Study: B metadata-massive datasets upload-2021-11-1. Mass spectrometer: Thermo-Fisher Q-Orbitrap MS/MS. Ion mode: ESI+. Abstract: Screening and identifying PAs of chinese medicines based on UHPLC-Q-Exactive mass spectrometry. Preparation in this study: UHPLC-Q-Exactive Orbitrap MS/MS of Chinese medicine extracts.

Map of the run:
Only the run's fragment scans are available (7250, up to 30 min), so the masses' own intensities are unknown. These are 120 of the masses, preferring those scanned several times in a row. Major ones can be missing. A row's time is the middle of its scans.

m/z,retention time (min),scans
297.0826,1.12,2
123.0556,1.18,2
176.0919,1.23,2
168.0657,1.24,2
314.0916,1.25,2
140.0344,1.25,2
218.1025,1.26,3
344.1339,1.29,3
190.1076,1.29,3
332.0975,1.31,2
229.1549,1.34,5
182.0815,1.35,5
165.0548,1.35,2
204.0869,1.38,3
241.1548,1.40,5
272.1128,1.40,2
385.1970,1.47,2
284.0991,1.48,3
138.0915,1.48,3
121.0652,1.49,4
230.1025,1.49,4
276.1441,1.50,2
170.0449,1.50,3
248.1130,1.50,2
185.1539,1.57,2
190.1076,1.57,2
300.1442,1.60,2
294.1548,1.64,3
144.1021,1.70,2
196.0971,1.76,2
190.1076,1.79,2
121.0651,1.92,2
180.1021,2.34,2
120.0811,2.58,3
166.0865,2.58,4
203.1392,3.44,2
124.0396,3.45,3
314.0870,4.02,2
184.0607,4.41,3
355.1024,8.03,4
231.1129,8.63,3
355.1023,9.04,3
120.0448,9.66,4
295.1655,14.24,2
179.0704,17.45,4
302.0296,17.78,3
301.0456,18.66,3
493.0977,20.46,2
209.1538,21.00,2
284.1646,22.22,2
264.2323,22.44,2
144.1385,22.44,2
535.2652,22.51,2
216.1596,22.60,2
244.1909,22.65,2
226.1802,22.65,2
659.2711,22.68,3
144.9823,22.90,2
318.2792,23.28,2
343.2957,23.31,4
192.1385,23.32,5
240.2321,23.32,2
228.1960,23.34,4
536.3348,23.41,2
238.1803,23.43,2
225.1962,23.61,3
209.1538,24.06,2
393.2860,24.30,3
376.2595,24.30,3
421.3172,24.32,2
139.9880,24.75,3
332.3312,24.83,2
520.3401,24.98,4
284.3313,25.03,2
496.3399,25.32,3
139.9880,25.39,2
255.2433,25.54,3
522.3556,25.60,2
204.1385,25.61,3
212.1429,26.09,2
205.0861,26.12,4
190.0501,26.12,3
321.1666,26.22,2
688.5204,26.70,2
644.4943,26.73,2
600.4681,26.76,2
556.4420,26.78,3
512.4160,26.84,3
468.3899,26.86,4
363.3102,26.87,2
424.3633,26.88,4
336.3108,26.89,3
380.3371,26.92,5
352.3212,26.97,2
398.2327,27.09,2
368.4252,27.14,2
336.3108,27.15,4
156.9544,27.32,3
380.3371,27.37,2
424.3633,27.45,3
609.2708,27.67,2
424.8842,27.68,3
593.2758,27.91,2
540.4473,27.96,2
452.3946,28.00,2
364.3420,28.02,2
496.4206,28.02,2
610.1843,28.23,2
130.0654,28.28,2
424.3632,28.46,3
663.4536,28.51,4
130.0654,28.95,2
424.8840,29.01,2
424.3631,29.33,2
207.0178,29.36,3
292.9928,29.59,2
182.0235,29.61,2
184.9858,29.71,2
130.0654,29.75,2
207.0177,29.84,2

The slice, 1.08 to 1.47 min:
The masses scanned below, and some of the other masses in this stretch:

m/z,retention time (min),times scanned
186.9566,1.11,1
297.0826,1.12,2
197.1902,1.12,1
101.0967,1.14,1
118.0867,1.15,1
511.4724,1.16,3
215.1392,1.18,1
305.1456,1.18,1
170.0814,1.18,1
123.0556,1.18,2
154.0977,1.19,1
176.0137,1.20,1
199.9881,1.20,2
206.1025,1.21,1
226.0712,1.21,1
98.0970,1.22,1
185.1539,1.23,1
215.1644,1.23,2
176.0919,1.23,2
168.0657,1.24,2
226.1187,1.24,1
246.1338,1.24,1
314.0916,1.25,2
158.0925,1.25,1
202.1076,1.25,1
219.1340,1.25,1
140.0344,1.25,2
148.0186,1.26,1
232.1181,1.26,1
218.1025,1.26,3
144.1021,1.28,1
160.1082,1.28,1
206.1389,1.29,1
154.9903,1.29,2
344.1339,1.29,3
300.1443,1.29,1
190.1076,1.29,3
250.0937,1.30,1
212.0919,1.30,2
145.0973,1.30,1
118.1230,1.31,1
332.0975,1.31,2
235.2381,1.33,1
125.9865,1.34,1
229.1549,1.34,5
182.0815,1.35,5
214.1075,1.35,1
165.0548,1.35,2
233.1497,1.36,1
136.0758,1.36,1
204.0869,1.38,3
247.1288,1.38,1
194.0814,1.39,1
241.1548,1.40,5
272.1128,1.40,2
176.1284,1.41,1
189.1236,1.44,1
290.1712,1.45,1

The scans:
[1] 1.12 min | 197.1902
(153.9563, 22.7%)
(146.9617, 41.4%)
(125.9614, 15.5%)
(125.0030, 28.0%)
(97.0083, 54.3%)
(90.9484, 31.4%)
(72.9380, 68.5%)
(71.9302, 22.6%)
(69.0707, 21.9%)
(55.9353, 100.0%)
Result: Ion formula probably C13H25O+. This spectrum alone may not be enough to confirm it. Much of the strong signal is not assigned to this ion.

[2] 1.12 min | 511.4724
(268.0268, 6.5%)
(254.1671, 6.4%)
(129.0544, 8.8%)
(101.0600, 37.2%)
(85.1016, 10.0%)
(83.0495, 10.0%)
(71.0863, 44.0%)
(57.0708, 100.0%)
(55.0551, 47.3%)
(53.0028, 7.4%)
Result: Ion formula probably C32H63O4+. Estimated probability 0.75. Class: Fatty Acyls.
Peak assignments:
  53.0028 C3HO+
  55.0551 C4H7+
  57.0708 C4H9+
  71.0863 C5H11+
  83.0495 C5H7O+
  85.1016 C6H13+
  101.0600 C5H9O2+
  129.0544 C6H9O3+

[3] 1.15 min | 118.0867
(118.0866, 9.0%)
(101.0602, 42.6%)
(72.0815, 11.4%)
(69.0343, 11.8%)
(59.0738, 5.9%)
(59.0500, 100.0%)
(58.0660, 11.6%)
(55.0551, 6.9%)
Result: The ion is C5H12NO2+. Estimated probability 0.99.
Peak assignments:
  55.0551 C4H7+ (loss of CH5NO2)
  58.0660 C3H8N+ (loss of C2H4O2)
  59.0500 C3H7O+ (loss of C2H5NO)
  69.0343 C4H5O+
  72.0815 C4H10N+ (loss of CH2O2)
  101.0602 C5H9O2+ (loss of NH3)
  118.0866 precursor

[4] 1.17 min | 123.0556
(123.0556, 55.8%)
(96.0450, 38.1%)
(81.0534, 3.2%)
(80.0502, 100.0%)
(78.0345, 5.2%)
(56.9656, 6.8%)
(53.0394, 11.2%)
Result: Putatively Nicotinamide (C6H6N2O, [M+H]+): NC(=O)c1cccnc1.
Peak assignments:
  53.0394 C4H5+ (loss of C2H2N2O)
  78.0345 C5H4N+ (loss of CH3NO)
  80.0502 C5H6N+ (loss of HNCO)
  96.0450 C5H6NO+ (loss of HCN)
  123.0556 precursor

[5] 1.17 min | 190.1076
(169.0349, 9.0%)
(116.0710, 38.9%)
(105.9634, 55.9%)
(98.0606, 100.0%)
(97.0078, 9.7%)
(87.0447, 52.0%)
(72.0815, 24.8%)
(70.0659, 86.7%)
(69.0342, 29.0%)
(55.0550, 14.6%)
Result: The ion is C8H16NO4+. Estimated probability 1.00. Class: Carboxylic acids and derivatives.
Peak assignments:
  55.0550 C4H7+
  69.0342 C4H5O+
  70.0659 C4H8N+
  72.0815 C4H10N+
  87.0447 C4H7O2+
  98.0606 C5H8NO+ (loss of C3H8O3)
  116.0710 C5H10NO2+ (loss of C3H6O2)

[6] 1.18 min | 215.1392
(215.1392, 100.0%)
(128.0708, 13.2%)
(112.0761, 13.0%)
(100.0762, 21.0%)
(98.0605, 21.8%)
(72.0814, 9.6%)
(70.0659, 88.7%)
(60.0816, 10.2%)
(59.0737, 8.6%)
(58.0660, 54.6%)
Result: The ion is C10H19N2O3+. Estimated probability 0.92.
Peak assignments:
  58.0660 C3H8N+
  60.0816 C3H10N+
  70.0659 C4H8N+
  72.0814 C4H10N+
  98.0605 C5H8NO+
  100.0762 C5H10NO+
  112.0761 C6H10NO+
  128.0708 C6H10NO2+ (loss of C4H9NO)
  215.1392 precursor

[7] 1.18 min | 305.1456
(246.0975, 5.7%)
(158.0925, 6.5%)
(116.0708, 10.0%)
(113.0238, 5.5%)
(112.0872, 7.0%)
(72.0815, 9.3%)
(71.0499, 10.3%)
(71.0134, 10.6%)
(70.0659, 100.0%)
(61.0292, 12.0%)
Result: Ion formula probably C11H21N4O6+. Estimated probability 0.69. Class: Carboxylic acids and derivatives.
Peak assignments:
  61.0292 C2H5O2+
  70.0659 C4H8N+
  71.0134 C3H3O2+
  71.0499 C4H7O+
  72.0815 C4H10N+
  112.0872 C5H10N3+
  113.0238 C5H5O3+
  116.0708 C5H10NO2+
  158.0925 C6H12N3O2+
  246.0975 C10H16NO6+ (loss of CH5N3)

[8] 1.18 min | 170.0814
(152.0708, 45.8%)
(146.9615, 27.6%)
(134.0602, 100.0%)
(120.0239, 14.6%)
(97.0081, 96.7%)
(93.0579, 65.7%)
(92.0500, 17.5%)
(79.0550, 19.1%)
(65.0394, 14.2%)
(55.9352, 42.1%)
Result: The ion is C8H12NO3+. This ion alone may not settle the call. Estimated probability 0.90.
Peak assignments:
  65.0394 C5H5+
  79.0550 C6H7+ (loss of C2H5NO3)
  92.0500 C6H6N+ (loss of C2H6O3)
  93.0579 C6H7N+•
  134.0602 C8H8NO+ (loss of 2 H2O)
  152.0708 C8H10NO2+ (loss of H2O)

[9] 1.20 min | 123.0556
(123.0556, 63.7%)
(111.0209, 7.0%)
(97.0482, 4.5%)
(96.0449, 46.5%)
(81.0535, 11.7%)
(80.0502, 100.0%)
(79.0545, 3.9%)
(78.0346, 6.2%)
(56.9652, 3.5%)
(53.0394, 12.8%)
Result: Putatively Nicotinamide (C6H6N2O, [M+H]+): O=C(N)c1cccnc1.
Peak assignments:
  53.0394 C4H5+ (loss of C2H2N2O)
  78.0346 C5H4N+ (loss of CH3NO)
  80.0502 C5H6N+ (loss of HNCO)
  96.0449 C5H6NO+ (loss of HCN)
  123.0556 precursor

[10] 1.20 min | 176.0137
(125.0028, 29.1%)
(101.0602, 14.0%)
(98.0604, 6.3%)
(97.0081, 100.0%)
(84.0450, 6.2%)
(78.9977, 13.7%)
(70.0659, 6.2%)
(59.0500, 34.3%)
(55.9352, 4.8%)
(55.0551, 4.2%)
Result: Fragments with one fitting formula: 84.0450 C4H6NO+.

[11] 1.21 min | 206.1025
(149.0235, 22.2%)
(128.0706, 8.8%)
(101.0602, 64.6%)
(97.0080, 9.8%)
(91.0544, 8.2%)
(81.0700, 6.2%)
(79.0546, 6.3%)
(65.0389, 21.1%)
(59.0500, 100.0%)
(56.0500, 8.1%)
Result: Ion formula probably C8H16NO5+. Estimated probability 0.79.
Peak assignments:
  56.0500 C3H6N+
  59.0500 C3H7O+
  65.0389 C5H5+
  79.0546 C6H7+
  81.0700 C6H9+
  91.0544 C7H7+
  101.0602 C5H9O2+
  128.0706 C6H10NO2+ (loss of C2H6O3)

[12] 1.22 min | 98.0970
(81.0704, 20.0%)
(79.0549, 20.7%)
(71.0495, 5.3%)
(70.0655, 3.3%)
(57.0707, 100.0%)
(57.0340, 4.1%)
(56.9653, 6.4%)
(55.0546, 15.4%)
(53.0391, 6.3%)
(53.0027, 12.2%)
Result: The ion is C6H12N+. Estimated probability 0.91.
Peak assignments:
  53.0391 C4H5+ (loss of C2H7N)
  55.0546 C4H7+ (loss of C2H5N)
  57.0707 C4H9+ (loss of C2H3N)
  81.0704 C6H9+ (loss of NH3)

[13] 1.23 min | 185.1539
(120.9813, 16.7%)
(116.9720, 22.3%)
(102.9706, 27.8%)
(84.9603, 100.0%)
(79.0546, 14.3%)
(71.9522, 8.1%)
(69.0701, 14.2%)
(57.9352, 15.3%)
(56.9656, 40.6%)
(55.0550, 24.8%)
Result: C11H21O2+; most likely C11H20O2 as [M+H]+. No structure assigned. Much of the strong signal is not assigned to this ion.

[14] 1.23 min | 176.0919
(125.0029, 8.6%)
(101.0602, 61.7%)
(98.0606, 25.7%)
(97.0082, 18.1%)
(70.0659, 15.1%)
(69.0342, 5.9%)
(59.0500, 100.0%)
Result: C7H14NO4+; most likely C7H13NO4 as [M+H]+. No structure assigned. Estimated probability 0.99.
Candidates for C7H13NO4 [M+H]+, with the chance of each:
  45% 2-[(4-methoxy-4-oxobutyl)amino]acetic acid, COC(=O)CCCNCC(=O)O
  55% none of these
Peak assignments:
  59.0500 C3H7O+
  69.0342 C4H5O+
  70.0659 C4H8N+
  98.0606 C5H8NO+ (loss of C2H6O3)
  101.0602 C5H9O2+ (loss of C2H5NO2)

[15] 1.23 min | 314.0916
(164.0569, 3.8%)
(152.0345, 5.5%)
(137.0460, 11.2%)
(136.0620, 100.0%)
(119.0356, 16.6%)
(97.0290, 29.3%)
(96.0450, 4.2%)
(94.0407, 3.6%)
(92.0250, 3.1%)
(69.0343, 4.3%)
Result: Formula C11H15N5O4S, ion [M+H]+. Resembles 5'-Deoxy-5'-(methylsulfinyl)adenosine (CS(=O)CC1OC(n2cnc3c(N)ncnc32)C(O)C1O) but not peak for peak; possibly an isomer. Class: Nucleosides, nucleotides, and analogues > 5'-deoxyribonucleosides.
Peak assignments:
  69.0343 C4H5O+
  97.0290 C5H5O2+
  119.0356 C5H3N4+
  136.0620 C5H6N5+
  164.0569 C6H6N5O+

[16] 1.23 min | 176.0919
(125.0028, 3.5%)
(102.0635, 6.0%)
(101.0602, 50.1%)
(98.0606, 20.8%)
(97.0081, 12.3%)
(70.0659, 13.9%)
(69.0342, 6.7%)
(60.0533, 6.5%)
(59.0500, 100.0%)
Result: C7H14NO4+; most likely C7H13NO4 as [M+H]+. No structure assigned. Estimated probability 0.99.
Candidates for C7H13NO4 [M+H]+, with the chance of each:
  45% 2-[(4-methoxy-4-oxobutyl)amino]acetic acid, COC(=O)CCCNCC(=O)O
  55% none of these
Peak assignments:
  59.0500 C3H7O+
  69.0342 C4H5O+
  70.0659 C4H8N+
  98.0606 C5H8NO+ (loss of C2H6O3)
  101.0602 C5H9O2+ (loss of C2H5NO2)

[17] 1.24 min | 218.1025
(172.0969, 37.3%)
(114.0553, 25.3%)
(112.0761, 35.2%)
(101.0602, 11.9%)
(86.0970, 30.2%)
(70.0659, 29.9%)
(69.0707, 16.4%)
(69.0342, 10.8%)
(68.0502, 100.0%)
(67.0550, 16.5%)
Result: C9H16NO5+; most likely C9H15NO5 as [M+H]+. No structure assigned. Estimated probability 0.96. Class: Carboxylic acids and derivatives.
Peak assignments:
  67.0550 C5H7+
  68.0502 C4H6N+
  69.0342 C4H5O+
  69.0707 C5H9+
  70.0659 C4H8N+
  86.0970 C5H12N+
  101.0602 C5H9O2+
  112.0761 C6H10NO+
  114.0553 C5H8NO2+
  172.0969 C8H14NO3+ (loss of CH2O2)

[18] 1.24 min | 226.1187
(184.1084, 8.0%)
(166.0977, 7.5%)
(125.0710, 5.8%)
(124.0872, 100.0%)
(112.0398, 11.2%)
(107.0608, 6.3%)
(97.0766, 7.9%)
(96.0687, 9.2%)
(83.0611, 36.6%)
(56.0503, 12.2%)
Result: C10H16N3O3+; most likely C10H15N3O3 as [M+H]+. No structure assigned. Estimated probability 0.98.
Candidates for C10H15N3O3 [M+H]+, with the chance of each:
  20% methyl (2S)-2-acetamido-3-(3-methylimidazol-4-yl)propanoate, COC(=O)C(Cc1cncn1C)NC(C)=O (in silico)
  4% methyl (2S)-2-acetamido-3-(1-methylimidazol-4-yl)propanoate, COC(=O)C(Cc1cn(C)cn1)NC(C)=O (in silico)
  76% none of these
Peak assignments:
  56.0503 C3H6N+
  83.0611 C4H7N2+
  97.0766 C5H9N2+
  107.0608 C6H7N2+
  112.0398 C5H6NO2+
  124.0872 C6H10N3+
  125.0710 C6H9N2O+
  166.0977 C8H12N3O+ (loss of C2H4O2)
  184.1084 C8H14N3O2+ (loss of C2H2O)

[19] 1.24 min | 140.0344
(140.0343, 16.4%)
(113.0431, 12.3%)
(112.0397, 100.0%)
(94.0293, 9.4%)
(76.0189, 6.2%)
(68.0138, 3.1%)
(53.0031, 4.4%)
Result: C6H6NO3+; most likely C6H5NO3 as [M+H]+. No structure assigned. Estimated probability 0.99.
Candidates for C6H5NO3 [M+H]+, with the chance of each:
  47% 5-Hydroxypicolinic acid, O=C(O)c1ccc(O)cn1
  5% (5-hydroxy-2-pyridinyl) formate, O=COc1ccc(O)cn1
  48% none of these
Peak assignments:
  53.0031 C3HO+ (loss of C3H5NO2)
  94.0293 C5H4NO+ (loss of CH2O2)
  112.0397 C5H6NO2+ (loss of CO)
  140.0343 precursor

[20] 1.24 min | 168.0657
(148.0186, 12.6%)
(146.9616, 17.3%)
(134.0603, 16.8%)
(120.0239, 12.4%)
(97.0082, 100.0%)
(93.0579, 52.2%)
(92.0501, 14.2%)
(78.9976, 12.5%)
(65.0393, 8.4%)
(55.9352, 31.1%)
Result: C8H10NO3+; most likely C8H9NO3 as [M+H]+. No structure assigned.

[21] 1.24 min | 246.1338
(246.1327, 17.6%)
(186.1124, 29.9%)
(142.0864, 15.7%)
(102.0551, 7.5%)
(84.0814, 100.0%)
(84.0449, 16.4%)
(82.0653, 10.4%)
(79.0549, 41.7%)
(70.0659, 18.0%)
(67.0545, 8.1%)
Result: The ion is C11H20NO5+. Estimated probability 0.95.
Peak assignments:
  67.0545 C5H7+
  70.0659 C4H8N+
  79.0549 C6H7+
  82.0653 C5H8N+
  84.0449 C4H6NO+
  84.0814 C5H10N+
  102.0551 C4H8NO2+
  142.0864 C7H12NO2+
  186.1124 C9H16NO3+ (loss of C2H4O2)
  246.1327 precursor

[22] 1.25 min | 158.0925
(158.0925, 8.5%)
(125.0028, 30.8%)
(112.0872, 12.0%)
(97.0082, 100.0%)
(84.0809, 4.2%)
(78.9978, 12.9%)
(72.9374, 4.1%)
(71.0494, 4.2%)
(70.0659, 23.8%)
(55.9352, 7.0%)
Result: Ion formula probably C6H12N3O2+. This spectrum alone may not be enough to confirm it. Much of the strong signal is not assigned to this ion.

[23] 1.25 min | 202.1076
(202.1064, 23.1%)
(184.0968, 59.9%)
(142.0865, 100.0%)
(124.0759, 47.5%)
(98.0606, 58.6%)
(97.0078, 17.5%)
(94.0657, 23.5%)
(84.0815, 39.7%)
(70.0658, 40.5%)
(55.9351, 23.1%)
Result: The ion is C9H16NO4+. Estimated probability 0.98.
Peak assignments:
  70.0658 C4H8N+
  84.0815 C5H10N+
  94.0657 C6H8N+
  98.0606 C5H8NO+
  124.0759 C7H10NO+ (loss of C2H6O3)
  142.0865 C7H12NO2+ (loss of C2H4O2)
  184.0968 C9H14NO3+ (loss of H2O)
  202.1064 precursor

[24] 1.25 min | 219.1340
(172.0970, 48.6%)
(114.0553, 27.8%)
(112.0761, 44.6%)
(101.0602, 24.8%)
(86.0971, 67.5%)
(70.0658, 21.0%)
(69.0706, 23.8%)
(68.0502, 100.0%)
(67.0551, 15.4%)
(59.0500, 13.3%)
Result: Ion formula probably C9H19N2O4+. Estimated probability 0.87.
Peak assignments:
  59.0500 C3H7O+
  67.0551 C5H7+
  68.0502 C4H6N+
  69.0706 C5H9+
  70.0658 C4H8N+
  86.0971 C5H12N+
  101.0602 C5H9O2+
  112.0761 C6H10NO+
  114.0553 C5H8NO2+
  172.0970 C8H14NO3+ (loss of CH5NO)

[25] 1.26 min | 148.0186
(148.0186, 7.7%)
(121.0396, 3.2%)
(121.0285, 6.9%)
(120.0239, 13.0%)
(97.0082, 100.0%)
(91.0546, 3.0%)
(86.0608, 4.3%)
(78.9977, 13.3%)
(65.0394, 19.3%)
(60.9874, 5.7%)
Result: Ion formula probably C11H2N+. May be an in-source fragment.

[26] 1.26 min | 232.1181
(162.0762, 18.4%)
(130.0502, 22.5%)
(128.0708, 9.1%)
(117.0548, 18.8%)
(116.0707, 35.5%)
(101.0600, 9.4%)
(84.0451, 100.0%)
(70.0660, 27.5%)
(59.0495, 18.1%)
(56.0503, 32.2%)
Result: C10H18NO5+; most likely C10H17NO5 as [M+H]+. No structure assigned. Estimated probability 0.82. Class: Carboxylic acids and derivatives.
Candidates for C10H17NO5 [M+H]+, with the chance of each:
  25% aminoadipic-acid-C4:0, CCCC(=O)NC(CCCC(=O)O)C(=O)O
  75% none of these
Peak assignments:
  56.0503 C3H6N+
  59.0495 C3H7O+
  70.0660 C4H8N+
  84.0451 C4H6NO+
  101.0600 C5H9O2+
  116.0707 C5H10NO2+
  117.0548 C5H9O3+
  128.0708 C6H10NO2+
  130.0502 C5H8NO3+
  162.0762 C6H12NO4+ (loss of C4H6O)

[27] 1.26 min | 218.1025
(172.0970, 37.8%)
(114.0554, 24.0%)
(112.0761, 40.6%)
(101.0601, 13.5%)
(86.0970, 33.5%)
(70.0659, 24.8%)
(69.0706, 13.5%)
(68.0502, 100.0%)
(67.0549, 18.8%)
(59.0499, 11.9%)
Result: C9H16NO5+; most likely C9H15NO5 as [M+H]+. No structure assigned. Estimated probability 0.96. Class: Carboxylic acids and derivatives.
Peak assignments:
  59.0499 C3H7O+
  67.0549 C5H7+
  68.0502 C4H6N+
  69.0706 C5H9+
  70.0659 C4H8N+
  86.0970 C5H12N+
  101.0601 C5H9O2+
  112.0761 C6H10NO+
  114.0554 C5H8NO2+
  172.0970 C8H14NO3+ (loss of CH2O2)

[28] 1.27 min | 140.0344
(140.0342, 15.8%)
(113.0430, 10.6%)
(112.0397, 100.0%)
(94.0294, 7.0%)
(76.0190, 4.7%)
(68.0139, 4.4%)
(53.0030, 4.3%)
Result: C6H6NO3+; most likely C6H5NO3 as [M+H]+. No structure assigned. Estimated probability 0.99.
Candidates for C6H5NO3 [M+H]+, with the chance of each:
  47% 5-Hydroxypicolinic acid, O=C(O)c1ccc(O)cn1
  5% (5-hydroxy-2-pyridinyl) formate, O=COc1ccc(O)cn1
  48% none of these
Peak assignments:
  53.0030 C3HO+ (loss of C3H5NO2)
  68.0139 C3H2NO+ (loss of C3H4O2)
  94.0294 C5H4NO+ (loss of CH2O2)
  112.0397 C5H6NO2+ (loss of CO)
  140.0342 precursor

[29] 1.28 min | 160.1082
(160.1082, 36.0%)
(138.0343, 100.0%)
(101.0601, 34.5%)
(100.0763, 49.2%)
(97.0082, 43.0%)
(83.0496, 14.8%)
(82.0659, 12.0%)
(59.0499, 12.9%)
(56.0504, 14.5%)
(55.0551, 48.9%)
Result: C6H14N3O2+; most likely C6H13N3O2 as [M+H]+. No structure assigned. Estimated probability 0.91.
Candidates for C6H13N3O2 [M+H]+, with the chance of each:
  29% delta-guanidinovaleric acid, N=C(N)NCCCCC(=O)O
  71% none of these
Peak assignments:
  55.0551 C4H7+
  56.0504 C3H6N+
  59.0499 C3H7O+
  82.0659 C5H8N+ (loss of CH6N2O2)
  83.0496 C5H7O+ (loss of CH7N3O)
  100.0763 C5H10NO+ (loss of CH4N2O)
  101.0601 C5H9O2+ (loss of CH5N3)
  160.1082 precursor

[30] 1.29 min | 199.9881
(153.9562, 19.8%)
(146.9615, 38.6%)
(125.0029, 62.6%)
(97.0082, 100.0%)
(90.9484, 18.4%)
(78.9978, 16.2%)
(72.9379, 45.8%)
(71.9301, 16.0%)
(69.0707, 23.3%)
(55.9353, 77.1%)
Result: Likely inorganic or metal-containing ion. This scan alone may not settle the call. Estimated probability 0.78.

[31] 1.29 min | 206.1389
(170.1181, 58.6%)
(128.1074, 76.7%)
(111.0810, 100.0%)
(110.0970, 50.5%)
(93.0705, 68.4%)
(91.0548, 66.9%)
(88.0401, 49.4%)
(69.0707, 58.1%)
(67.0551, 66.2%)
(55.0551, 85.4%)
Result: C9H20NO4+; most likely C9H19NO4 as [M+H]+. No structure assigned. Estimated probability 0.99.
Peak assignments:
  55.0551 C4H7+
  67.0551 C5H7+
  69.0707 C5H9+
  88.0401 C3H6NO2+
  91.0548 C7H7+
  93.0705 C7H9+
  110.0970 C7H12N+
  111.0810 C7H11O+
  128.1074 C7H14NO+ (loss of C2H6O3)
  170.1181 C9H16NO2+ (loss of 2 H2O)

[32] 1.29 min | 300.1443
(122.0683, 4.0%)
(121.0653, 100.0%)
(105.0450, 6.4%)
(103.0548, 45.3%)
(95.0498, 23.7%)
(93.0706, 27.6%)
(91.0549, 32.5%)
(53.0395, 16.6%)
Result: The ion is C14H22NO6+. Estimated probability 1.00.
Peak assignments:
  53.0395 C4H5+
  91.0549 C7H7+
  93.0706 C7H9+
  95.0498 C6H7O+
  103.0548 C8H7+
  121.0653 C8H9O+

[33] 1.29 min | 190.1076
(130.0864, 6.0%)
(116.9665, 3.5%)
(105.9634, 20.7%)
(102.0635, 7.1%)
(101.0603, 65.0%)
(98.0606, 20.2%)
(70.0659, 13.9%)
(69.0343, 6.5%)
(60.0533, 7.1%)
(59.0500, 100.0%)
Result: The ion is C8H16NO4+. Estimated probability 1.00.
Peak assignments:
  59.0500 C3H7O+
  69.0343 C4H5O+
  70.0659 C4H8N+
  98.0606 C5H8NO+ (loss of C3H8O3)
  101.0603 C5H9O2+ (loss of C3H7NO2)
  130.0864 C6H12NO2+ (loss of C2H4O2)

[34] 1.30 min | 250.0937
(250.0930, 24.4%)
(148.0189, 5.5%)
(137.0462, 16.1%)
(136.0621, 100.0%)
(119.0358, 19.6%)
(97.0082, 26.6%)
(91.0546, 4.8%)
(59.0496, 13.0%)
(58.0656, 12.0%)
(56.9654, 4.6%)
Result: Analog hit: 2',5'-Dideoxyadenosine | CC1OC(n2cnc3c(N)ncnc32)CC1O | [M+H]+ | delta +13.9793 | +O -H2. That gives C10H11N5O3 ([M+H]+). The formula is firmer than the structure.
Peak assignments:
  119.0358 C5H3N4+
  136.0621 C5H6N5+
  137.0462 C5H5N4O+
  250.0930 precursor

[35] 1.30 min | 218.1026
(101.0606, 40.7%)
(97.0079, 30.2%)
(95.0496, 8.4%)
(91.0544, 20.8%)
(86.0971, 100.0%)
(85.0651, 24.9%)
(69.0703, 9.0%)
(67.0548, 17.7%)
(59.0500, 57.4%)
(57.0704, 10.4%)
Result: Ion formula probably C9H16NO5+. Estimated probability 0.65.
Peak assignments:
  57.0704 C4H9+
  59.0500 C3H7O+
  67.0548 C5H7+
  69.0703 C5H9+
  85.0651 C5H9O+
  86.0971 C5H12N+
  91.0544 C7H7+
  95.0496 C6H7O+
  101.0606 C5H9O2+

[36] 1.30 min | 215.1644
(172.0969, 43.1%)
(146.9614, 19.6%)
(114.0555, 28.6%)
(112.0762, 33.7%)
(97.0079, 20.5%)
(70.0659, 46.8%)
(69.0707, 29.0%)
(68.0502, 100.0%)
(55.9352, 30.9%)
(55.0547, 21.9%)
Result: Fragments with one fitting formula: 55.0547 C4H7+.

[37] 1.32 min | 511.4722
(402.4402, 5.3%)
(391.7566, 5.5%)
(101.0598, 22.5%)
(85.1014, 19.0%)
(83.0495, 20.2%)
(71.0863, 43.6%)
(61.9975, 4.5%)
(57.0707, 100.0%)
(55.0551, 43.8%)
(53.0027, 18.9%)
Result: Ion formula probably C32H63O4+. Estimated probability 0.75.
Peak assignments:
  53.0027 C3HO+
  55.0551 C4H7+
  57.0707 C4H9+
  71.0863 C5H11+
  83.0495 C5H7O+
  85.1014 C6H13+
  101.0598 C5H9O2+

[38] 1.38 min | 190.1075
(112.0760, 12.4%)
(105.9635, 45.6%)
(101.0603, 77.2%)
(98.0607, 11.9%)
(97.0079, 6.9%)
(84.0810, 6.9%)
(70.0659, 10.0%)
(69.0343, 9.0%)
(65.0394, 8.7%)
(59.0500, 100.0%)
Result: The ion is C8H16NO4+. Estimated probability 1.00. Class: Carboxylic acids and derivatives.
Peak assignments:
  59.0500 C3H7O+
  65.0394 C5H5+
  69.0343 C4H5O+
  70.0659 C4H8N+
  84.0810 C5H10N+
  98.0607 C5H8NO+ (loss of C3H8O3)
  101.0603 C5H9O2+ (loss of C3H7NO2)
  112.0760 C6H10NO+ (loss of C2H6O3)

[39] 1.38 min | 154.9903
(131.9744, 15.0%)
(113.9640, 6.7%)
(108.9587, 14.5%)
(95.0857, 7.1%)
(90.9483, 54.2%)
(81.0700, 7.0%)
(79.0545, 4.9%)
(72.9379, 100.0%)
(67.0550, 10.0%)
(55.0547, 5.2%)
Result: Reads as iron adduct ion (FeC4H7N2O+). Estimated probability 0.97.

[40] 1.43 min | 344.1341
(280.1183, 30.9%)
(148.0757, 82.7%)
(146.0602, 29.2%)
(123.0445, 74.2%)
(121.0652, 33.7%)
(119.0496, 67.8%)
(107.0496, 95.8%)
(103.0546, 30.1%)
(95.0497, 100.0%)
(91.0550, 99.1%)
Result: Likely N-Fructosyl tyrosine, O=C(O)C(Cc1ccc(O)cc1)NCC1(O)OC(CO)C(O)C1O or a close isomer (C15H21NO8, [M+H]+). Estimated probability 0.74.
Candidates for C15H21NO8 [M+H]+, with the chance of each:
  24% N-Fructosyl tyrosine, O=C(O)C(Cc1ccc(O)cc1)NCC1(O)OC(CO)C(O)C1O
  9% N-(1-deoxy-fructopyranos-1-yl)-tyrosine betaine, O=C(O)C(Cc1ccc(O)cc1)NCC1(O)OCC(O)C(O)C1O
  3% O=C(O)C(Cc1ccc(O)cc1)NC1(CO)OC(CO)C(O)C1O
  64% none of these
Peak assignments:
  91.0550 C7H7+
  95.0497 C6H7O+
  103.0546 C8H7+
  107.0496 C7H7O+
  119.0496 C8H7O+
  121.0652 C8H9O+
  123.0445 C7H7O2+
  146.0602 C9H8NO+
  148.0757 C9H10NO+
  280.1183 C14H18NO5+ (loss of CH2O2 + H2O)

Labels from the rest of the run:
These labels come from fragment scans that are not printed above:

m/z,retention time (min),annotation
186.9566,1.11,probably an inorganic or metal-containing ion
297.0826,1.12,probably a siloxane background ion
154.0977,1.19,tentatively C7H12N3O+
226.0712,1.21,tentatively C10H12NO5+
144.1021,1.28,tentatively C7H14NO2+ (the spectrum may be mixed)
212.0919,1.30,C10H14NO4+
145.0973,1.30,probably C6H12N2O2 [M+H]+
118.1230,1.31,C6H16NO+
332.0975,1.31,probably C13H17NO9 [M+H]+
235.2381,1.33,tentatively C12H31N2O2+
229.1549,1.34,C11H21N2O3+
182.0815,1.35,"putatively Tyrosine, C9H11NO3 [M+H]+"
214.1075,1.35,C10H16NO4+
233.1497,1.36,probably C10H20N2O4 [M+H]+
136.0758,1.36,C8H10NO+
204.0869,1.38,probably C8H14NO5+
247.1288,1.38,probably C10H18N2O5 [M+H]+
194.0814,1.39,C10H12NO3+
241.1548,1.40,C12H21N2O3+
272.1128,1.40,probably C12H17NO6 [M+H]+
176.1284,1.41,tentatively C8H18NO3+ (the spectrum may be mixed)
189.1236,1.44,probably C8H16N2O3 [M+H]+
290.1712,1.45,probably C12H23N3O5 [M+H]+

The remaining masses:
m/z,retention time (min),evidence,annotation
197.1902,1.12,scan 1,tentatively C13H25O+ (the spectrum may be mixed)
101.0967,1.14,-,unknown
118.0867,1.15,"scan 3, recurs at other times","C5H12NO2+ (perhaps background, or a peak's tail)"
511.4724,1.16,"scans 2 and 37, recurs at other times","tentatively C32H63O4+ (perhaps background, or a peak's tail)"
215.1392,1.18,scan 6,C10H19N2O3+
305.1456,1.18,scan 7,tentatively C11H21N4O6+
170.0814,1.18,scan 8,probably C8H12NO3+
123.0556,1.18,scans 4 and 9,"putatively Nicotinamide, C6H6N2O [M+H]+"
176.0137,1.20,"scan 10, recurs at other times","unknown (perhaps background, or a peak's tail)"
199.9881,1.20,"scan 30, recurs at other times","probably an inorganic or metal-containing ion (perhaps background, or a peak's tail)"
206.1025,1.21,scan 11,tentatively C8H16NO5+
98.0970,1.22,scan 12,C6H12N+
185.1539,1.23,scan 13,probably C11H20O2 [M+H]+ (the spectrum may be mixed)
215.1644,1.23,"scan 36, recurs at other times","unknown (perhaps background, or a peak's tail)"
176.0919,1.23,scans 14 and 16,probably C7H13NO4 [M+H]+
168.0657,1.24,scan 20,probably C8H9NO3 [M+H]+
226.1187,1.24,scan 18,probably C10H15N3O3 [M+H]+
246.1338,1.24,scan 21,C11H20NO5+
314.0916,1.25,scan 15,"tentatively 5'-Deoxy-5'-(methylsulfinyl)adenosine or an isomer, C11H15N5O4S [M+H]+"
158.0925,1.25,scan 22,tentatively C6H12N3O2+ (the spectrum may be mixed)
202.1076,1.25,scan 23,C9H16NO4+
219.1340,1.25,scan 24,tentatively C9H19N2O4+
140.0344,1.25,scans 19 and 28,probably C6H5NO3 [M+H]+
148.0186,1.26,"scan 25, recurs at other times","tentatively C11H2N+ (perhaps background, or a peak's tail)"
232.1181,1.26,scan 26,probably C10H17NO5 [M+H]+
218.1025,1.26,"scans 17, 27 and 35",probably C9H15NO5 [M+H]+
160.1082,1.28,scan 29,probably C6H13N3O2 [M+H]+
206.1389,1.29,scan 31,probably C9H19NO4 [M+H]+
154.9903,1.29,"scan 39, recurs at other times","probably an iron adduct ion (perhaps background, or a peak's tail)"
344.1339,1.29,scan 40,"likely N-Fructosyl tyrosine or an isomer, C15H21NO8 [M+H]+"
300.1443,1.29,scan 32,C14H22NO6+
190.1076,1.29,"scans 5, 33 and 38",C8H16NO4+
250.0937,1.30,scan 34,probably C10H11N5O3 [M+H]+
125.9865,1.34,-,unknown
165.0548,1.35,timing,probably [M+H-NH3]+ of the molecule that gives 182.0815 (putatively Tyrosine)

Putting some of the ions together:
- At 1.35 min, 2 masses probably come from one molecule, putatively Tyrosine (C9H11NO3): 182.0815 [M+H]+ and 165.0548 [M+H-NH3]+.